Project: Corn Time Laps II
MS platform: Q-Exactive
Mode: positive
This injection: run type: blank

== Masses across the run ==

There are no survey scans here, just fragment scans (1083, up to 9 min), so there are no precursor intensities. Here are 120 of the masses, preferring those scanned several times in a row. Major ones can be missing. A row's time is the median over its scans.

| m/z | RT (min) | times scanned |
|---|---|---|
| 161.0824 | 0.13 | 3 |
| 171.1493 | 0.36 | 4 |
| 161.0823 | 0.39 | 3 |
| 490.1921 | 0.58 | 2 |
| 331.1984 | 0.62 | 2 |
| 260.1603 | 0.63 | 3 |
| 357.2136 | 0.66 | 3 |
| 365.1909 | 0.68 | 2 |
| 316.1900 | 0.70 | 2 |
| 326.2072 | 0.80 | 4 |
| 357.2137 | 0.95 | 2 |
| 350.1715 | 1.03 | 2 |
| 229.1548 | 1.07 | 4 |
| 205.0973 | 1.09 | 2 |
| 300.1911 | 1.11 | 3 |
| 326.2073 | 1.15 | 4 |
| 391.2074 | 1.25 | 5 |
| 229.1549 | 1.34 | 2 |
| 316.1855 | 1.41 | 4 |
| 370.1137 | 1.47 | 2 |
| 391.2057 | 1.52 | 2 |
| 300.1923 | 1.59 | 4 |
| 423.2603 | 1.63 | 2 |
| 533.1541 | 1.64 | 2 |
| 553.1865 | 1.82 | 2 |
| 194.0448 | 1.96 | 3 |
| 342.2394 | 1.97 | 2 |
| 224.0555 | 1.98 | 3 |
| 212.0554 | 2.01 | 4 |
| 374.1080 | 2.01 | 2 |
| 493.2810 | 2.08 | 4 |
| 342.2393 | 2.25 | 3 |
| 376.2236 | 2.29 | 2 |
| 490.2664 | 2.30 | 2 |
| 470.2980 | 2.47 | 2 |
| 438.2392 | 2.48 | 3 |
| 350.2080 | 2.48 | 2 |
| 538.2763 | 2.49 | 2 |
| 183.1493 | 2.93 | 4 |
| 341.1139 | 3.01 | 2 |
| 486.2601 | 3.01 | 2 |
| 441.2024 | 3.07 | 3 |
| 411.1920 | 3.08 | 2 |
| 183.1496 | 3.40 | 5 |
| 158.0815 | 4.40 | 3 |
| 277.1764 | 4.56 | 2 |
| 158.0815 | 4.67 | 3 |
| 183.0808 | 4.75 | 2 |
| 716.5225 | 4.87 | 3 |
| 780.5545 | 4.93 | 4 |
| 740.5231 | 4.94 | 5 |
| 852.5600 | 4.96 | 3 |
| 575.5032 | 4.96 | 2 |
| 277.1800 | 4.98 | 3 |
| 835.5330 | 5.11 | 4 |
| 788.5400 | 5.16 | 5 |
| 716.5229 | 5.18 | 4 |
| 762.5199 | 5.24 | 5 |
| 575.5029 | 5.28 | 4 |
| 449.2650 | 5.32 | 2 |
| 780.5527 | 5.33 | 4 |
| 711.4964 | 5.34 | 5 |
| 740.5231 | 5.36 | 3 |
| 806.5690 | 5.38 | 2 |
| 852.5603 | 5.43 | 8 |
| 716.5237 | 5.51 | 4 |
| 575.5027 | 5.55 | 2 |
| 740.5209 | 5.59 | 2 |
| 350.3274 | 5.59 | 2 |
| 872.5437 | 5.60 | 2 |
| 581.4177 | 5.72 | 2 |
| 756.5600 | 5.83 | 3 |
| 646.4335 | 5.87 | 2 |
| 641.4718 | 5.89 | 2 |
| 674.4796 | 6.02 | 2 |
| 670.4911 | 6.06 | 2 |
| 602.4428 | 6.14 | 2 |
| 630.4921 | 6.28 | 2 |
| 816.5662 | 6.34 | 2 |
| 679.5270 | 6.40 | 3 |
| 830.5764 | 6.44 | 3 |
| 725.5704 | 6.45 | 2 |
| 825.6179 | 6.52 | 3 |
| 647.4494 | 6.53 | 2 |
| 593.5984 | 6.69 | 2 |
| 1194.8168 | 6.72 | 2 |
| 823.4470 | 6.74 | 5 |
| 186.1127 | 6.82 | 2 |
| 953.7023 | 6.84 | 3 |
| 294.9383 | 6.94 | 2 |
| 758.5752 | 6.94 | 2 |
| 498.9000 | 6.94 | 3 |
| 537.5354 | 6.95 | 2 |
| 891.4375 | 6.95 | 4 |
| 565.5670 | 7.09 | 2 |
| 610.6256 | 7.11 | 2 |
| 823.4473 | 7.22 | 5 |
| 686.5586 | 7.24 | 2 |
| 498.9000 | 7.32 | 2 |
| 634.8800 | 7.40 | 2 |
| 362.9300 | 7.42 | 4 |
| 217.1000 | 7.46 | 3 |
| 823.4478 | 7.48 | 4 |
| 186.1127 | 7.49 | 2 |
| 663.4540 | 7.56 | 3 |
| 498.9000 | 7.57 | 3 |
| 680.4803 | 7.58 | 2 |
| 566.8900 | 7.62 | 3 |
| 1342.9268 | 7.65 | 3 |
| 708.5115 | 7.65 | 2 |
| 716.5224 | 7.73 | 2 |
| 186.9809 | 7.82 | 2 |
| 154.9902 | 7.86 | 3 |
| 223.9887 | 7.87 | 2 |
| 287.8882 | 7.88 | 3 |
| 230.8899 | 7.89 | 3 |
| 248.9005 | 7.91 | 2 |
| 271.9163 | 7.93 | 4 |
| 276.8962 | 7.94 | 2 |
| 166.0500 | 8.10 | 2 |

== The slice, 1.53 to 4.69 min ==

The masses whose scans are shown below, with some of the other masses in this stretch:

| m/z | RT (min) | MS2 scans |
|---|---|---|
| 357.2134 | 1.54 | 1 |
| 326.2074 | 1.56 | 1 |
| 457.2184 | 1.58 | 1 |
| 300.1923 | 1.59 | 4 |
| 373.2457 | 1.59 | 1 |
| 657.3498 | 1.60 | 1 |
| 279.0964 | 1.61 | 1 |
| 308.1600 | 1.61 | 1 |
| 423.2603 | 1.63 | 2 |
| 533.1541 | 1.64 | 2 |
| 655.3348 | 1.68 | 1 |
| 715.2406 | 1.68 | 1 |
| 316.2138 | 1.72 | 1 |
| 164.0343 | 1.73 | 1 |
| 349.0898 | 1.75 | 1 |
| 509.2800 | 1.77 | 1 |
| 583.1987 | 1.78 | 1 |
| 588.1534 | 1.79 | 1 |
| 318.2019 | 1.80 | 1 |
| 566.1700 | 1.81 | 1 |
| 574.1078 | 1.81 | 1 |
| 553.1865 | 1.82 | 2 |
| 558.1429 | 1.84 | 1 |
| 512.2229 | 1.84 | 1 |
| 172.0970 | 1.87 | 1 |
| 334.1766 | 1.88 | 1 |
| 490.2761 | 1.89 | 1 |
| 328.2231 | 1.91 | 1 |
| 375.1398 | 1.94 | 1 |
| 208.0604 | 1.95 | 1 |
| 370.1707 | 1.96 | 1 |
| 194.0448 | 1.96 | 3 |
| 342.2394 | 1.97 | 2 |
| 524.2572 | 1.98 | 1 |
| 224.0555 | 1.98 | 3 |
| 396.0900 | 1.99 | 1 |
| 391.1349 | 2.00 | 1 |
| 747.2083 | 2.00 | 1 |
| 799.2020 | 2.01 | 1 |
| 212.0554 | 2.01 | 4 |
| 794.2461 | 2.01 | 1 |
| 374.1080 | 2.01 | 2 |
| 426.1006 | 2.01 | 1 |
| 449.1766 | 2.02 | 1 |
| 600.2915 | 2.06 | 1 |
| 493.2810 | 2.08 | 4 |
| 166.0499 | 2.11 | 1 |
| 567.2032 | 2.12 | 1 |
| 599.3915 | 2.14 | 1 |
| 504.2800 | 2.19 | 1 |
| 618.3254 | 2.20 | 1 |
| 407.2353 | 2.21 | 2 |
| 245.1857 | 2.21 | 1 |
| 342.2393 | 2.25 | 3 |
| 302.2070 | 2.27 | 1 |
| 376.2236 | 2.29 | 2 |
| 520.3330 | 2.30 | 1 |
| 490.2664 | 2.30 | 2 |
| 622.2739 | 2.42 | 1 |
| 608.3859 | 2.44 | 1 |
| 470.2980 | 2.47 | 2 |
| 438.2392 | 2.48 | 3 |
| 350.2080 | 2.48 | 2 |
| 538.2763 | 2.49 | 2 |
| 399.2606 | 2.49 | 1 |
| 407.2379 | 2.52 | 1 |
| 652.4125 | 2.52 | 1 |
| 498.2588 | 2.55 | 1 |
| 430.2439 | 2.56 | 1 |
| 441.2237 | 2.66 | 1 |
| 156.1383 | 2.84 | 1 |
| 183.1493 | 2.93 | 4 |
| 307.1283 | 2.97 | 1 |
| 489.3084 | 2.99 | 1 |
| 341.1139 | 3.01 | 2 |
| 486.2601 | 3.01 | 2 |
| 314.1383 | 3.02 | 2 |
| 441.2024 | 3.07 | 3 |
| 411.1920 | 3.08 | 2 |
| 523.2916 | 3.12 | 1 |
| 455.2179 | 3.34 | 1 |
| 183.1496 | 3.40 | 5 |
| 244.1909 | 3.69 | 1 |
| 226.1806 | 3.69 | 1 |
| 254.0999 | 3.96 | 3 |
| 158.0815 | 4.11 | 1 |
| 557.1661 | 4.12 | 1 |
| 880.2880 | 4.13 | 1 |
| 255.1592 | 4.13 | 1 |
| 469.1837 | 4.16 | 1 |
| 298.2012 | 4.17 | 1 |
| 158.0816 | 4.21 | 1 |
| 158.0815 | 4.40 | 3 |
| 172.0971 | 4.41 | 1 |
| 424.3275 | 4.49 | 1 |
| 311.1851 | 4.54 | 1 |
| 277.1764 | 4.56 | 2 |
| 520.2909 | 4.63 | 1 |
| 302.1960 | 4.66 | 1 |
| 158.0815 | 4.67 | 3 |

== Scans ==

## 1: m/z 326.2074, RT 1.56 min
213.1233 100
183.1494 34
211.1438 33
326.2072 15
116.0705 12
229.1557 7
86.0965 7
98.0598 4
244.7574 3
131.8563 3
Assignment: Ion C16H28N3O4+, likely [M+H]+ of C16H27N3O4; structure open. Confidence 0.97. Likely class: Polypeptides.
Annotated peaks: m/z 326.2072 precursor | m/z 229.1557 C11H21N2O3+ loss of C5H7NO | m/z 213.1233 C10H17N2O3+ | m/z 211.1438 C11H19N2O2+ | m/z 183.1494 C10H19N2O+ | m/z 116.0705 C5H10NO2+ | m/z 86.0965 C5H12N+
Candidates for C16H27N3O4 [M+H]+, with the chance of each: Ile-Pro-Pro, CCC(C)C(N)C(=O)N1CCCC1C(=O)N1CCCC1C(=O)O 0.47 | Leu-Pro-Pro, CC(C)CC(N)C(=O)N1CCCC1C(=O)N1CCCC1C(=O)O 0.32 | not listed 0.21

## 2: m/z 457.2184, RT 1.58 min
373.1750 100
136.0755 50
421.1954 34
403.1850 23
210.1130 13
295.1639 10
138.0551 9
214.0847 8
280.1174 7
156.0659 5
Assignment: Ion C21H33N2O9+, likely [M+H]+ of C21H32N2O9; structure open. Confidence 0.89. Likely class: Carboxylic acids and derivatives.
Annotated peaks: m/z 421.1954 C21H29N2O7+ loss of 2 H2O | m/z 403.1850 C21H27N2O6+ loss of 3 H2O | m/z 373.1750 C20H25N2O5+ | m/z 295.1639 C15H23N2O4+ | m/z 280.1174 C14H18NO5+ | m/z 210.1130 C11H16NO3+ | m/z 156.0659 C7H10NO3+ | m/z 138.0551 C7H8NO2+ | m/z 136.0755 C8H10NO+

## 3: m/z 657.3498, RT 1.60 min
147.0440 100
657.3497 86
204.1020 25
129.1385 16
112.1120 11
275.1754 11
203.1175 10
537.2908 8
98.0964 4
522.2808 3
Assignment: Ion formula probably C34H49N4O9+. Confidence 0.74.
Annotated peaks: m/z 657.3497 precursor | m/z 537.2908 C26H41N4O8+ | m/z 275.1754 C16H23N2O2+ | m/z 204.1020 C12H14NO2+ | m/z 203.1175 C12H15N2O+ | m/z 147.0440 C9H7O2+ | m/z 129.1385 C7H17N2+ | m/z 112.1120 C7H14N+
Candidates for C34H48N4O9 [M+H]+, with the chance of each: O=C1CC(c2ccc(O)cc2)NCCCNCCCCN(C(=O)C=Cc2ccc(OC3OC(CO)C(O)C(O)C3O)cc2)CCCN1 (in silico) 0.11 | O=C1CC(c2ccc(OC3OC(CO)C(O)C(O)C3O)cc2)NCCCNCCCCN(C(=O)C=Cc2ccc(O)cc2)CCCN1 (in silico) 0.03 | not listed 0.86

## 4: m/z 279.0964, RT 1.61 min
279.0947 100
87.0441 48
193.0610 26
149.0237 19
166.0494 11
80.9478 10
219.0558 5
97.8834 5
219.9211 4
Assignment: By mass alone: 87.0441 C4H7O2+. Candidate ion formulas, none certain: C13H15N2O5+ 0.27.

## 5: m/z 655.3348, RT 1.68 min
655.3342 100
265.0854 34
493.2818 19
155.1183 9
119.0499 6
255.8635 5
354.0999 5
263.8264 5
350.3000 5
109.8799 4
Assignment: Ion C34H47N4O9+, likely [M+H]+ of C34H46N4O9; structure open. This scan alone may not settle the call. Confidence 0.83.
Annotated peaks: m/z 655.3342 precursor | m/z 493.2818 C28H37N4O4+ | m/z 354.0999 C22H14N2O3+• | m/z 265.0854 C17H13O3+ | m/z 155.1183 C8H15N2O+ | m/z 119.0499 C8H7O+

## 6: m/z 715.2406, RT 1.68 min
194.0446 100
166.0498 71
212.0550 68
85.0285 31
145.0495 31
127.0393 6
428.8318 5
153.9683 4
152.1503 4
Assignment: Tentatively HMBOA dihexose, COc1ccc2c(c1)OC(OC1OC(CO)C(O)C(OC3OC(CO)C(OC4OC(CO)C(O)C(O)C4O)C(O)C3O)C1O)C(=O)N2O or a related isomer (C27H39NO20, [M+NH4]+). Confidence 0.52. Likely class: Benzoxazines.
Annotated peaks: m/z 212.0550 C9H10NO5+ | m/z 194.0446 C9H8NO4+ | m/z 166.0498 C8H8NO3+ | m/z 145.0495 C6H9O4+ | m/z 127.0393 C6H7O3+ | m/z 85.0285 C4H5O2+
Candidates for C27H39NO20 [M+NH4]+, with the chance of each: HMBOA dihexose, COc1ccc2c(c1)OC(OC1OC(CO)C(O)C(OC3OC(CO)C(OC4OC(CO)C(O)C(O)C4O)C(O)C3O)C1O)C(=O)N2O 0.23 | not listed 0.77

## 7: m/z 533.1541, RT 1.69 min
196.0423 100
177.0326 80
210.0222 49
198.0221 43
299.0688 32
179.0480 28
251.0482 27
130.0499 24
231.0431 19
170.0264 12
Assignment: Ion C20H29N4O11S+, likely [M+H]+ of C20H28N4O11S; structure open. Confidence 0.79. Likely class: Carboxylic acids and derivatives.
Annotated peaks: m/z 299.0688 C12H15N2O5S+ | m/z 210.0222 C9H8NO3S+ | m/z 198.0221 C8H8NO3S+ | m/z 196.0423 C9H10NO2S+ | m/z 179.0480 C5H11N2O3S+ | m/z 170.0264 C7H8NO2S+ | m/z 130.0499 C5H8NO3+

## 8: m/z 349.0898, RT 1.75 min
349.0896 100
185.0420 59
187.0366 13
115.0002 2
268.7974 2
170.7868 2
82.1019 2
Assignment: Ion C15H18NaO8+, likely [M+Na]+ of C15H18O8; structure open. Confidence 0.96.
Annotated peaks: m/z 349.0896 precursor | m/z 187.0366 C9H8NaO3+ | m/z 185.0420 C6H10NaO5+

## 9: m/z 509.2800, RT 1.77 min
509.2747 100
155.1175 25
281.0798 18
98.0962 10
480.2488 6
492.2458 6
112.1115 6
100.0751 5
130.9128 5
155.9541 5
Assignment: By mass alone: 112.1115 C7H14N+, 98.0962 C6H12N+.

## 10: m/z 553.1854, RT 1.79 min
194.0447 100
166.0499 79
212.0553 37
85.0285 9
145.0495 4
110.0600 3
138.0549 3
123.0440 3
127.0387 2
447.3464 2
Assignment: Tentatively DIBOA dihexose, COc1ccc2c(c1)OC(OC1OC(CO)C(O)C(OC3OC(CO)C(O)C(O)C3O)C1O)C(=O)N2O or a related isomer (C21H29NO15, [M+NH4]+). Confidence 0.53. Likely class: Benzoxazines.
Annotated peaks: m/z 212.0553 C9H10NO5+ | m/z 194.0447 C9H8NO4+ | m/z 166.0499 C8H8NO3+ | m/z 145.0495 C6H9O4+ | m/z 85.0285 C4H5O2+
Candidates for C21H29NO15 [M+NH4]+, with the chance of each: DIBOA dihexose, COc1ccc2c(c1)OC(OC1OC(CO)C(O)C(OC3OC(CO)C(O)C(O)C3O)C1O)C(=O)N2O 0.26 | COc1ccc2c(c1)OC(OC1OC(CO)C(O)C(O)C1O)C(=O)N2OC1OC(CO)C(O)C(O)C1O 0.13 | COc1ccc2c(c1)OC(OC1OC(COC3OC(CO)C(O)C(O)C3O)C(O)C(O)C1O)C(=O)N2O (in silico) 0.05 | COc1ccc2c(c1)OC(OC1OC(CO)C(OC3OC(CO)C(O)C(O)C3O)C(O)C1O)C(=O)N2O (in silico) 0.03 | DIMBOA + O-Hex-Hex, COc1ccc2c(c1)OC(OC1OC(CO)C(O)C(O)C1OC1OC(CO)C(O)C(O)C1O)C(=O)N2O (in silico) 0.03 | not listed 0.50

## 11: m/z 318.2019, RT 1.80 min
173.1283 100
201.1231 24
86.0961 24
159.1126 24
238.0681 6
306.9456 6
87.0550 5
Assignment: Ion C14H28N3O5+, likely [M+H]+ of C14H27N3O5; structure open. Confidence 0.94. Likely class: Carboxylic acids and derivatives.
Annotated peaks: m/z 201.1231 C9H17N2O3+ | m/z 173.1283 C8H17N2O2+ | m/z 159.1126 C7H15N2O2+ | m/z 87.0550 C3H7N2O+ | m/z 86.0961 C5H12N+
Candidates for C14H27N3O5 [M+H]+, with the chance of each: Ser-Val-Ile, CCC(C)C(NC(=O)C(NC(=O)C(N)CO)C(C)C)C(=O)O 0.20 | Ser-Val-Leu, CC(C)CC(NC(=O)C(NC(=O)C(N)CO)C(C)C)C(=O)O 0.15 | Ser-Leu-Val, CC(C)CC(NC(=O)C(N)CO)C(=O)NC(C(=O)O)C(C)C 0.07 | not listed 0.58

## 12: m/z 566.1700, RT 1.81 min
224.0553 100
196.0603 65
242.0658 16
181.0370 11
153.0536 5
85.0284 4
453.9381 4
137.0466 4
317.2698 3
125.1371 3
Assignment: Ion C22H32NO16+, likely [M+H]+ of C22H31NO16; structure open. Confidence 0.82.
Annotated peaks: m/z 242.0658 C10H12NO6+ | m/z 224.0553 C10H10NO5+ | m/z 196.0603 C9H10NO4+ | m/z 181.0370 C8H7NO4+• | m/z 85.0284 C4H5O2+

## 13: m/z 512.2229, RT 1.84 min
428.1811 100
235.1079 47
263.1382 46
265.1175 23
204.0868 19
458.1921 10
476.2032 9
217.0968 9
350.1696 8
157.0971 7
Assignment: Ion C23H34N3O10+, likely [M+H]+ of C23H33N3O10; structure open. Confidence 0.87.
Annotated peaks: m/z 476.2032 C23H30N3O8+ loss of 2 H2O | m/z 458.1921 C23H28N3O7+ loss of 3 H2O | m/z 428.1811 C22H26N3O6+ | m/z 350.1696 C17H24N3O5+ | m/z 265.1175 C13H17N2O4+ | m/z 263.1382 C14H19N2O3+ | m/z 235.1079 C12H15N2O3+ | m/z 217.0968 C12H13N2O2+ | m/z 204.0868 C8H14NO5+ | m/z 157.0971 C7H13N2O2+
Candidates for C23H33N3O10 [M+H]+, with the chance of each: O=C(O)C(Cc1ccccc1)NC(=O)C1CCCN1C(=O)C(CO)NCC(=O)C(O)C(O)C(O)CO (in silico) 0.21 | not listed 0.79

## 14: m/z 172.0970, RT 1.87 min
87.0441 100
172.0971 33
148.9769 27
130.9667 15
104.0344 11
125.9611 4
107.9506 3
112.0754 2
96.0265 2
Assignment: Ion formula C8H14NO3+; adduct and structure open. This scan alone may not settle the call. Confidence 0.97.
Annotated peaks: m/z 172.0971 precursor | m/z 104.0344 C3H6NO3+ loss of C5H8 | m/z 87.0441 C4H7O2+ loss of C4H7NO

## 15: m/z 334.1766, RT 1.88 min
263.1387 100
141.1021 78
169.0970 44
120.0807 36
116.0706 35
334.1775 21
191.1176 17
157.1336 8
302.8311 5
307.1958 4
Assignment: Likely Ala-Pro-Phe, CC(N)C(=O)N1CCCC1C(=O)NC(Cc1ccccc1)C(=O)O or a close isomer (C17H23N3O4, [M+H]+). Confidence 0.74.
Annotated peaks: m/z 334.1775 precursor | m/z 263.1387 C14H19N2O3+ loss of C3H5NO | m/z 191.1176 C11H15N2O+ | m/z 169.0970 C8H13N2O2+ | m/z 157.1336 C8H17N2O+ | m/z 141.1021 C7H13N2O+ | m/z 120.0807 C8H10N+ | m/z 116.0706 C5H10NO2+

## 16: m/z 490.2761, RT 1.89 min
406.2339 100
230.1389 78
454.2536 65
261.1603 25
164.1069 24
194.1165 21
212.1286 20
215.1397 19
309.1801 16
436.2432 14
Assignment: Ion C22H40N3O9+, likely [M+H]+ of C22H39N3O9; structure open. Confidence 0.78. Likely class: Carboxylic acids and derivatives.
Annotated peaks: m/z 454.2536 C22H36N3O7+ loss of 2 H2O | m/z 436.2432 C22H34N3O6+ loss of 3 H2O | m/z 406.2339 C21H32N3O5+ | m/z 309.1801 C16H25N2O4+ | m/z 261.1603 C15H21N2O2+ | m/z 230.1389 C11H20NO4+ | m/z 215.1397 C10H19N2O3+ | m/z 212.1286 C11H18NO3+ | m/z 164.1069 C10H14NO+

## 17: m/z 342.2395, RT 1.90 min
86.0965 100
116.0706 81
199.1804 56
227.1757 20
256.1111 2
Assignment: Tentatively Ile-Ile-Pro, CCC(C)C(N)C(=O)NC(C(=O)N1CCCC1C(=O)O)C(C)CC or a related isomer (C17H31N3O4, [M+H]+). Confidence 0.52. Likely class: Carboxylic acids and derivatives.
Annotated peaks: m/z 227.1757 C12H23N2O2+ | m/z 199.1804 C11H23N2O+ | m/z 116.0706 C5H10NO2+ | m/z 86.0965 C5H12N+
Candidates for C17H31N3O4 [M+H]+, with the chance of each: Ile-Ile-Pro, CCC(C)C(N)C(=O)NC(C(=O)N1CCCC1C(=O)O)C(C)CC 0.25 | Ile-Leu-Pro, CCC(C)C(N)C(=O)NC(CC(C)C)C(=O)N1CCCC1C(=O)O 0.08 | Leu-Ile-Pro, CCC(C)C(NC(=O)C(N)CC(C)C)C(=O)N1CCCC1C(=O)O 0.05 | Leu-Leu-Pro, CC(C)CC(N)C(=O)NC(CC(C)C)C(=O)N1CCCC1C(=O)O 0.05 | not listed 0.57

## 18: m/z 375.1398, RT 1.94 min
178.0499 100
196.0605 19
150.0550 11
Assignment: Tentatively HMBOA + O-Hex, COc1ccc2c(c1)OC(OC1OC(CO)C(O)C(O)C1O)C(=O)N2 or a related isomer (C15H19NO9, [M+NH4]+). Confidence 0.70.
Annotated peaks: m/z 196.0605 C9H10NO4+ | m/z 178.0499 C9H8NO3+ | m/z 150.0550 C8H8NO2+

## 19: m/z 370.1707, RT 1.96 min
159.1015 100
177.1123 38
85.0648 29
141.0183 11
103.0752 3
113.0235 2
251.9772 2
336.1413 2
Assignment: Ion C14H28NO10+, likely [M+NH4]+ of C14H24O10; structure open. Confidence 0.98.
Annotated peaks: m/z 177.1123 C8H17O4+ | m/z 159.1015 C8H15O3+ | m/z 141.0183 C6H5O4+ | m/z 85.0648 C5H9O+

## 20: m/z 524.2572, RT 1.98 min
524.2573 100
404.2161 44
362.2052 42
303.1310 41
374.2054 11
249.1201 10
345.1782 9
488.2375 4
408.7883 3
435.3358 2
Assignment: Ion formula probably C23H39N3NaO9+. Confidence 0.51.
Annotated peaks: m/z 524.2573 precursor | m/z 374.2054 C18H29N3NaO4+ | m/z 362.2052 C17H29N3NaO4+ | m/z 345.1782 C17H26N2NaO4+ | m/z 303.1310 C14H20N2NaO4+ | m/z 249.1201 C11H18N2NaO3+

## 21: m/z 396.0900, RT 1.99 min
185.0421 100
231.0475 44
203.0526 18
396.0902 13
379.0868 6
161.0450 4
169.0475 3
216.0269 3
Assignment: Likely DIMBOA + O-Hex, COc1ccc2c(c1)OC(OC1OC(CO)C(O)C(O)C1O)C(=O)N2O or a close isomer (C15H19NO10, [M+Na]+). Confidence 0.86.
Annotated peaks: m/z 396.0902 precursor | m/z 231.0475 C7H12NaO7+ | m/z 203.0526 C6H12NaO6+ | m/z 185.0421 C6H10NaO5+

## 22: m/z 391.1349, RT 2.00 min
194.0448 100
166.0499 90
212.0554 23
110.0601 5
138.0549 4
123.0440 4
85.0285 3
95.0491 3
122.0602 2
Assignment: Appears at about the same time as scan 21, and the two masses fit one molecule, C15H19NO10, as [M+Na]+ there and [M+NH4]+ here. Likely DIMBOA + O-Hex, COc1ccc2c(c1)OC(OC1OC(CO)C(O)C(O)C1O)C(=O)N2O or a close isomer (C15H19NO10, [M+NH4]+). Confidence 0.90. Likely class: Organooxygen compounds.
Annotated peaks: m/z 212.0554 C9H10NO5+ | m/z 194.0448 C9H8NO4+ | m/z 166.0499 C8H8NO3+ | m/z 138.0549 C7H8NO2+ | m/z 110.0601 C6H8NO+

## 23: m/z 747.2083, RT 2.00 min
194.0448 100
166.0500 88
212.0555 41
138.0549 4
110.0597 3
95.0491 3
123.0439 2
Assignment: Ion formula probably C30H39N2O20+. Confidence 0.88. Likely class: Organooxygen compounds.
Annotated peaks: m/z 212.0555 C9H10NO5+ | m/z 194.0448 C9H8NO4+ | m/z 166.0500 C8H8NO3+ | m/z 138.0549 C7H8NO2+

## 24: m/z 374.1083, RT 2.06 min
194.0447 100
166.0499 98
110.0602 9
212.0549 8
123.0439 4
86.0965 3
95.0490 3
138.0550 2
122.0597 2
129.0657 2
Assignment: Appears at about the same time as scan 21, and together they fit one molecule, C15H19NO10, as [M+Na]+ there and [M+H]+ here. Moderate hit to DIMBOA + O-Hex, COc1ccc2c(c1)OC(OC1OC(CO)C(O)C(O)C1O)C(=O)N2O; C15H19NO10 as [M+H]+. The formula is firmer than the structure. Belongs to Organic oxygen compounds / Organooxygen compounds.
Annotated peaks: m/z 212.0549 C9H10NO5+ | m/z 194.0447 C9H8NO4+ | m/z 166.0499 C8H8NO3+ | m/z 138.0550 C7H8NO2+ | m/z 122.0597 C7H8NO+ | m/z 110.0602 C6H8NO+ | m/z 95.0490 C6H7O+

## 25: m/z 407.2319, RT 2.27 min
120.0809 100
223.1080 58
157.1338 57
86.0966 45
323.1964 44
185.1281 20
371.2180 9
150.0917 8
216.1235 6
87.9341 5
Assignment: Ion C20H31N4O5+, likely [M+H]+ of C20H30N4O5; structure open. Confidence 1.00. Likely class: Polypeptides.
Annotated peaks: m/z 323.1964 C17H27N2O4+ loss of C3H4N2O | m/z 223.1080 C11H15N2O3+ | m/z 216.1235 C10H18NO4+ | m/z 185.1281 C9H17N2O2+ | m/z 157.1338 C8H17N2O+ | m/z 150.0917 C9H12NO+ | m/z 120.0809 C8H10N+ | m/z 86.0966 C5H12N+
Candidates for C20H30N4O5 [M+H]+, with the chance of each: CC(C)CC(NC(=O)C(C)N)C(=O)NC(Cc1ccccc1)C(=O)NCC(=O)O (in silico) 0.12 | not listed 0.88

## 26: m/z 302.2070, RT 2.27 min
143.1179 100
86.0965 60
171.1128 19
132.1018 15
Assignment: Ion C14H28N3O4+, likely [M+H]+ of C14H27N3O4; structure open. Confidence 0.99.
Annotated peaks: m/z 171.1128 C8H15N2O2+ | m/z 143.1179 C7H15N2O+ | m/z 132.1018 C6H14NO2+ | m/z 86.0965 C5H12N+
Candidates for C14H27N3O4 [M+H]+, with the chance of each: Gly-Ile-Ile, CCC(C)C(NC(=O)C(NC(=O)CN)C(C)CC)C(=O)O 0.17 | Gly-Leu-Ile, CCC(C)C(NC(=O)C(CC(C)C)NC(=O)CN)C(=O)O 0.05 | Gly-Ile-Leu, CCC(C)C(NC(=O)CN)C(=O)NC(CC(C)C)C(=O)O 0.04 | not listed 0.74

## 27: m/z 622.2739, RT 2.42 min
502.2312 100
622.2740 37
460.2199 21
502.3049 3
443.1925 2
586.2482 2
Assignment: Ion C31H41N3NaO9+, likely [M+Na]+ of C31H41N3O9; structure open. Confidence 0.90.
Annotated peaks: m/z 622.2740 precursor | m/z 460.2199 C25H31N3NaO4+

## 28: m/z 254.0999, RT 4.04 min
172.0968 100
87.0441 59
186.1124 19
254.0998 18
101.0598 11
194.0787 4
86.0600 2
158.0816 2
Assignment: Tentatively 2-[acetyl(2-acetyloxyethyl)amino]ethyl acetate, CC(=O)OCCN(CCOC(C)=O)C(C)=O (C10H17NO5, [M+Na]+). Confidence 0.65. Likely class: Carboxylic acids and derivatives.
Annotated peaks: m/z 254.0998 precursor | m/z 194.0787 C8H13NNaO3+ loss of C2H4O2 | m/z 186.1124 C9H16NO3+ loss of CHNaO2 | m/z 172.0968 C8H14NO3+ loss of C2H3NaO2 | m/z 101.0598 C5H9O2+ | m/z 87.0441 C4H7O2+
Candidates for C10H17NO5 [M+Na]+, with the chance of each: 2-[acetyl(2-acetyloxyethyl)amino]ethyl acetate, CC(=O)OCCN(CCOC(C)=O)C(C)=O 0.65 | not listed 0.35

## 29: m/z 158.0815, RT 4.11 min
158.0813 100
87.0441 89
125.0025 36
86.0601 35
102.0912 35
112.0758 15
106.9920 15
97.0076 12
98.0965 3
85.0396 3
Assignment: Ion formula probably C7H12NO3+. Confidence 0.76.
Annotated peaks: m/z 158.0813 precursor | m/z 112.0758 C6H10NO+ loss of CH2O2 | m/z 102.0912 C5H12NO+ loss of C2O2 | m/z 87.0441 C4H7O2+ loss of C3H5NO | m/z 86.0601 C4H8NO+ loss of C3H4O2

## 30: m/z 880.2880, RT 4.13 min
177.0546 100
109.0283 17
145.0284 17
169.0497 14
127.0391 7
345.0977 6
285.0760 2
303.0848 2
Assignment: Tentatively COc1cc(C=CC(=O)OCC2OC(COC(C)=O)(OC3OC(COC(C)=O)C(O)C(OC(C)=O)C3OC(C)=O)C(OC(=O)C=Cc3ccc(O)c(OC)c3)C2O)ccc1O or a related isomer (C40H46O21, [M+NH4]+). Confidence 0.53. Likely class: Carboxylic acids and derivatives.
Annotated peaks: m/z 345.0977 C18H17O7+ | m/z 177.0546 C10H9O3+ | m/z 169.0497 C8H9O4+ | m/z 145.0284 C9H5O2+ | m/z 127.0391 C6H7O3+ | m/z 109.0283 C6H5O2+

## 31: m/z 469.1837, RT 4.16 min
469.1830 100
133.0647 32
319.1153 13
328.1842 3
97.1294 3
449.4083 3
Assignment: Ion formula C24H30NaO8+; adduct and structure open. Confidence 0.93.
Annotated peaks: m/z 469.1830 precursor | m/z 319.1153 C15H20NaO6+ | m/z 133.0647 C9H9O+

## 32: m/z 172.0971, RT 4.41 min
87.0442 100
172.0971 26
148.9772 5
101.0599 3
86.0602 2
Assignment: Ion formula C8H14NO3+; adduct and structure open. This scan alone may not settle the call. Confidence 0.97.
Annotated peaks: m/z 172.0971 precursor | m/z 87.0442 C4H7O2+ loss of C4H7NO

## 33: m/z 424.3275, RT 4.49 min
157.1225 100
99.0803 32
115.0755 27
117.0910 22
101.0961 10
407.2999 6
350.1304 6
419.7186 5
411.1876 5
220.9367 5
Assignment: Tentatively C=CCOCC(C)OCC(C)OCC(C)OCC(C)OCC(C)OCC(C)O (C21H42O7, [M+NH4]+). Confidence 0.61. Likely class: Organooxygen compounds.
Annotated peaks: m/z 407.2999 C21H43O7+ loss of NH3 | m/z 157.1225 C9H17O2+ | m/z 117.0910 C6H13O2+ | m/z 115.0755 C6H11O2+ | m/z 101.0961 C6H13O+ | m/z 99.0803 C6H11O+
Candidates for C21H42O7 [M+NH4]+, with the chance of each: C=CCOCC(C)OCC(C)OCC(C)OCC(C)OCC(C)OCC(C)O 0.61 | not listed 0.39

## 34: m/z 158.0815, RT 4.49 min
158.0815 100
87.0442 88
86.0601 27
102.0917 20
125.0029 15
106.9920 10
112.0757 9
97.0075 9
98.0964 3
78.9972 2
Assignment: Ion formula probably C7H12NO3+. Confidence 0.76.
Annotated peaks: m/z 158.0815 precursor | m/z 112.0757 C6H10NO+ loss of CH2O2 | m/z 102.0917 C5H12NO+ loss of C2O2 | m/z 87.0442 C4H7O2+ loss of C3H5NO | m/z 86.0601 C4H8NO+ loss of C3H4O2

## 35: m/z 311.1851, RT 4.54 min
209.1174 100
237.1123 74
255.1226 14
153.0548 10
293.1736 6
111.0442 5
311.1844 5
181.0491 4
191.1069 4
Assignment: Ion C17H27O5+, likely [M+H]+ of C17H26O5; structure open. Confidence 0.83.
Annotated peaks: m/z 311.1844 precursor | m/z 293.1736 C17H25O4+ loss of H2O | m/z 255.1226 C13H19O5+ loss of C4H8 | m/z 237.1123 C13H17O4+ loss of C4H10O | m/z 209.1174 C12H17O3+ | m/z 191.1069 C12H15O2+ | m/z 181.0491 C9H9O4+ | m/z 153.0548 C8H9O3+ | m/z 111.0442 C6H7O2+

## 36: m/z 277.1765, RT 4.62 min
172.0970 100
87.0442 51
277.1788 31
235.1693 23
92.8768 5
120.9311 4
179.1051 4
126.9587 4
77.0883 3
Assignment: Ion C12H25N2O5+, likely [M+H]+ of C12H24N2O5; structure open. This scan alone may not settle the call. Confidence 0.70.
Annotated peaks: m/z 277.1788 precursor | m/z 172.0970 C8H14NO3+ | m/z 87.0442 C4H7O2+

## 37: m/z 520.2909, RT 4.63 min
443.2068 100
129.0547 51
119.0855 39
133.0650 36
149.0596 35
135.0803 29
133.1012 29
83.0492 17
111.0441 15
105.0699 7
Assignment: Ion C28H42NO8+, likely [M+NH4]+ of C28H38O8; structure open. Confidence 0.79.
Annotated peaks: m/z 443.2068 C25H31O7+ | m/z 149.0596 C9H9O2+ | m/z 135.0803 C9H11O+ | m/z 133.1012 C10H13+ | m/z 133.0650 C9H9O+ | m/z 129.0547 C6H9O3+ | m/z 119.0855 C9H11+ | m/z 111.0441 C6H7O2+ | m/z 105.0699 C8H9+ | m/z 83.0492 C5H7O+

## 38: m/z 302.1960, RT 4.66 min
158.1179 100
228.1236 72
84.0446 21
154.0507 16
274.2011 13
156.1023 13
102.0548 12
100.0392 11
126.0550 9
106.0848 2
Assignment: Ion C15H28NO5+, likely [M+H]+ of C15H27NO5; structure open. Confidence 0.88.
Annotated peaks: m/z 274.2011 C14H28NO4+ loss of CO | m/z 228.1236 C11H18NO4+ loss of C4H10O | m/z 158.1179 C8H16NO2+ | m/z 156.1023 C8H14NO2+ | m/z 154.0507 C7H8NO3+ | m/z 126.0550 C6H8NO2+ | m/z 102.0548 C4H8NO2+ | m/z 100.0392 C4H6NO2+ | m/z 84.0446 C4H6NO+

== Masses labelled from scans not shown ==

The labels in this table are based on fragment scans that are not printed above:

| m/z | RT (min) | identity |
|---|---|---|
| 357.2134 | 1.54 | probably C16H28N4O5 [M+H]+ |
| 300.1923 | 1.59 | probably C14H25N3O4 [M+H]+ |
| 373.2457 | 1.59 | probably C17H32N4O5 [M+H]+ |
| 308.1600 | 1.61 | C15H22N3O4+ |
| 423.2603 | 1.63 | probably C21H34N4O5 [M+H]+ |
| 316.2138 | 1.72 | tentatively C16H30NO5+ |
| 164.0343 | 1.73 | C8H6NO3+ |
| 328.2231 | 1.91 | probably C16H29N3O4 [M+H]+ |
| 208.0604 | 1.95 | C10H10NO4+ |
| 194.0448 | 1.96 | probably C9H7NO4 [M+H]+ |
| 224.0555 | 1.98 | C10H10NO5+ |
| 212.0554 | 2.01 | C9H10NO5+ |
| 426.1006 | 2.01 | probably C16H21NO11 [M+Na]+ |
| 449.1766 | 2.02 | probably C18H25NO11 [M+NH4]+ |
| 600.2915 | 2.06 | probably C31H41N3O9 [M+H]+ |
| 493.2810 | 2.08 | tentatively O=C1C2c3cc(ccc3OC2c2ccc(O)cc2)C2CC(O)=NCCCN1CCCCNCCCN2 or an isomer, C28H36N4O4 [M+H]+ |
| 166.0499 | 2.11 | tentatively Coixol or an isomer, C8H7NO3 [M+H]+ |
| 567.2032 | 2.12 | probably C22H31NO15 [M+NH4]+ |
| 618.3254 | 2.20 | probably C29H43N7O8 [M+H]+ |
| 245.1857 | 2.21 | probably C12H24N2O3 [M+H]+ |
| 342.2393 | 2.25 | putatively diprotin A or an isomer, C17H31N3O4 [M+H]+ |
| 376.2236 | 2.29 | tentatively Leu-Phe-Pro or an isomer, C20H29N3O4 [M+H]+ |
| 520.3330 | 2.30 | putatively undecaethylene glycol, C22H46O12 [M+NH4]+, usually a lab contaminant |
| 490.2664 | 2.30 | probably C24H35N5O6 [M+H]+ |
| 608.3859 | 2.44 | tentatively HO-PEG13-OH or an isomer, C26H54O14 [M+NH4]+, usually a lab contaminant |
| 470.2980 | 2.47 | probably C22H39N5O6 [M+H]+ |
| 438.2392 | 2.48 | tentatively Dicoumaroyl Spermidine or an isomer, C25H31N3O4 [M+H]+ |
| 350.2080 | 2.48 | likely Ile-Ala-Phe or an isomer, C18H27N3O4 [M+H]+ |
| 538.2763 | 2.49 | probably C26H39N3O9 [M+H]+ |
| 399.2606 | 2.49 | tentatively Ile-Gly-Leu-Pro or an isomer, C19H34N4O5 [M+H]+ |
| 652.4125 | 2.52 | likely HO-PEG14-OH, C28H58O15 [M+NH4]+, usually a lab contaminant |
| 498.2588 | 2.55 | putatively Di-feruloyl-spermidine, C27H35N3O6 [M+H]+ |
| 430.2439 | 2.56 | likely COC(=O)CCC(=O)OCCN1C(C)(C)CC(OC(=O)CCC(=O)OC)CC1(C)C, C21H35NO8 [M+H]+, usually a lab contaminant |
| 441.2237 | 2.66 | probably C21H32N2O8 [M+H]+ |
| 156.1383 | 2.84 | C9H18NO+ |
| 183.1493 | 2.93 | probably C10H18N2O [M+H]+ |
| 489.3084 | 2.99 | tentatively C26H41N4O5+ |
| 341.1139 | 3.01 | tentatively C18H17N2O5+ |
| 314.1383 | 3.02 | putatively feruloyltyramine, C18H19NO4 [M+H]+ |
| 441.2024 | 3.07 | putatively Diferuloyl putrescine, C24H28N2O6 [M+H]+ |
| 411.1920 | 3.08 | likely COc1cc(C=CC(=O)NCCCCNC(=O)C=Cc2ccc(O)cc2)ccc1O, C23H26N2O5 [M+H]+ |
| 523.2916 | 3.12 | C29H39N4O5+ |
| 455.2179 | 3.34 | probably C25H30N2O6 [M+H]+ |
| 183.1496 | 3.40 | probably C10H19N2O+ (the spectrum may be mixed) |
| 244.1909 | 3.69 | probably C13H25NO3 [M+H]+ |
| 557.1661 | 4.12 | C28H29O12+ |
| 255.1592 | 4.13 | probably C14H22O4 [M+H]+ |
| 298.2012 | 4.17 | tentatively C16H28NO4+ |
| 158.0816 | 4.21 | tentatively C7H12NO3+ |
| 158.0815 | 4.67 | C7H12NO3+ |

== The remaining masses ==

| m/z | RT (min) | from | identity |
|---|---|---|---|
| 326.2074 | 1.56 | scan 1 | probably C16H27N3O4 [M+H]+ |
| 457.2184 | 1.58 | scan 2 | probably C21H32N2O9 [M+H]+ |
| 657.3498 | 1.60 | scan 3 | tentatively C34H49N4O9+ |
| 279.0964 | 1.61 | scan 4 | unlabelled |
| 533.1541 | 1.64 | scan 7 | probably C20H28N4O11S [M+H]+ |
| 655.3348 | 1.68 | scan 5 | probably C34H46N4O9 [M+H]+ |
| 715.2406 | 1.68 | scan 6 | tentatively HMBOA dihexose or an isomer, C27H39NO20 [M+NH4]+ |
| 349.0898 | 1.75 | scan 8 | probably C15H18O8 [M+Na]+ |
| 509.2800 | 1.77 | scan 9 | unlabelled |
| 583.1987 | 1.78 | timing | probably [M+NH4]+ of the molecule that gives 566.1700 (C22H31NO16) |
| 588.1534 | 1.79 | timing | probably [M+Na]+ of the molecule that gives 566.1700 (C22H31NO16) |
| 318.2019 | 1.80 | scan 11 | probably C14H27N3O5 [M+H]+ |
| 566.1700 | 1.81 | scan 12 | probably C22H31NO16 [M+H]+ |
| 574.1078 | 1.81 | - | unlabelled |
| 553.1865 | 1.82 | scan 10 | tentatively DIBOA dihexose or an isomer, C21H29NO15 [M+NH4]+ |
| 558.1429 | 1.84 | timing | probably [M+Na]+ of the molecule that gives 553.1865 (tentatively DIBOA dihexose or an isomer) |
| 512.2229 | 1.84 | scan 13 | probably C23H33N3O10 [M+H]+ |
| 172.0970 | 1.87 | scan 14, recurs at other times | probably C8H14NO3+ (perhaps background, or a peak's tail) |
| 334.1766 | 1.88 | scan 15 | likely Ala-Pro-Phe or an isomer, C17H23N3O4 [M+H]+ |
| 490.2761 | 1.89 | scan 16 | probably C22H39N3O9 [M+H]+ |
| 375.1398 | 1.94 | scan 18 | tentatively HMBOA + O-Hex or an isomer, C15H19NO9 [M+NH4]+ |
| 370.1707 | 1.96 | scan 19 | probably C14H24O10 [M+NH4]+ |
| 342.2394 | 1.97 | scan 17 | tentatively Ile-Ile-Pro or an isomer, C17H31N3O4 [M+H]+ |
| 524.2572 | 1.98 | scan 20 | tentatively C23H39N3NaO9+ |
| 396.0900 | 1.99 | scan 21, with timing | probably [M+Na]+ of the molecule that gives 391.1349 (likely DIMBOA + O-Hex or an isomer) |
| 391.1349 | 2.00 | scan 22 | likely DIMBOA + O-Hex or an isomer, C15H19NO10 [M+NH4]+ |
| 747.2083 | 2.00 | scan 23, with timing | probably [2M+H]+ of the molecule that gives 391.1349 (likely DIMBOA + O-Hex or an isomer) |
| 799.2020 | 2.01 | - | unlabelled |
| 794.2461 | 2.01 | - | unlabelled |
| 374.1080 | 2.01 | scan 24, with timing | probably [M+H]+ of the molecule that gives 391.1349 (likely DIMBOA + O-Hex or an isomer) |
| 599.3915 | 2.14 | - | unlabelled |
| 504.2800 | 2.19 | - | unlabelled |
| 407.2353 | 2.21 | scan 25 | probably C20H30N4O5 [M+H]+ |
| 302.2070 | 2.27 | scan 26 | probably C14H27N3O4 [M+H]+ |
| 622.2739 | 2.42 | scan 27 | probably C31H41N3O9 [M+Na]+ |
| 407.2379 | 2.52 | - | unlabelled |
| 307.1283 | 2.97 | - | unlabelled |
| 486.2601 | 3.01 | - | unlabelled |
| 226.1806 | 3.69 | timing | probably [M+H-H2O]+ of the molecule that gives 244.1909 (C13H25NO3) |
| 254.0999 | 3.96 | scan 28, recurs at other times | tentatively 2-[acetyl(2-acetyloxyethyl)amino]ethyl acetate, C10H17NO5 [M+Na]+, usually a lab contaminant (perhaps background, or a peak's tail) |
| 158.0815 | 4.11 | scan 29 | tentatively C7H12NO3+ |
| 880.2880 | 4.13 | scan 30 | tentatively COc1cc(C=CC(=O)OCC2OC(COC(C)=O)(OC3OC(COC(C)=O)C(O)C(OC(C)=O)C3OC(C)=O)C(OC(=O)C=Cc3ccc(O)c(OC)c3)C2O)ccc1O or an isomer, C40H46O21 [M+NH4]+ |
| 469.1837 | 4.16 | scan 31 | C24H30NaO8+ |
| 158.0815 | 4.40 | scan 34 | tentatively C7H12NO3+ |
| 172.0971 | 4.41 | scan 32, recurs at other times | probably C8H14NO3+ (perhaps background, or a peak's tail) |
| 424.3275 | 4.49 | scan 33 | tentatively C=CCOCC(C)OCC(C)OCC(C)OCC(C)OCC(C)OCC(C)O, C21H42O7 [M+NH4]+, usually a lab contaminant |
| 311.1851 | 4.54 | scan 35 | probably C17H26O5 [M+H]+ |
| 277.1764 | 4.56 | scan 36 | probably C12H24N2O5 [M+H]+ |
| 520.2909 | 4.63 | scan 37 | probably C28H38O8 [M+NH4]+ |
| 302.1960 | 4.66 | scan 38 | probably C15H27NO5 [M+H]+ |

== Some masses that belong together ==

- At 1.81 min, 3 masses probably come from one molecule, C22H31NO16: 566.1700 [M+H]+, 588.1534 [M+Na]+ and 583.1987 [M+NH4]+.
- At 1.82 min, 2 masses probably come from one molecule, tentatively DIBOA dihexose or an isomer (C21H29NO15): 553.1865 [M+NH4]+ and 558.1429 [M+Na]+.
- At 2.00 min, 4 masses probably come from one molecule, likely DIMBOA + O-Hex or an isomer (C15H19NO10): 391.1349 [M+NH4]+, 374.1080 [M+H]+, 396.0900 [M+Na]+ and 747.2083 [2M+H]+.
- At 3.69 min, 2 masses probably come from one molecule, C13H25NO3: 244.1909 [M+H]+ and 226.1806 [M+H-H2O]+.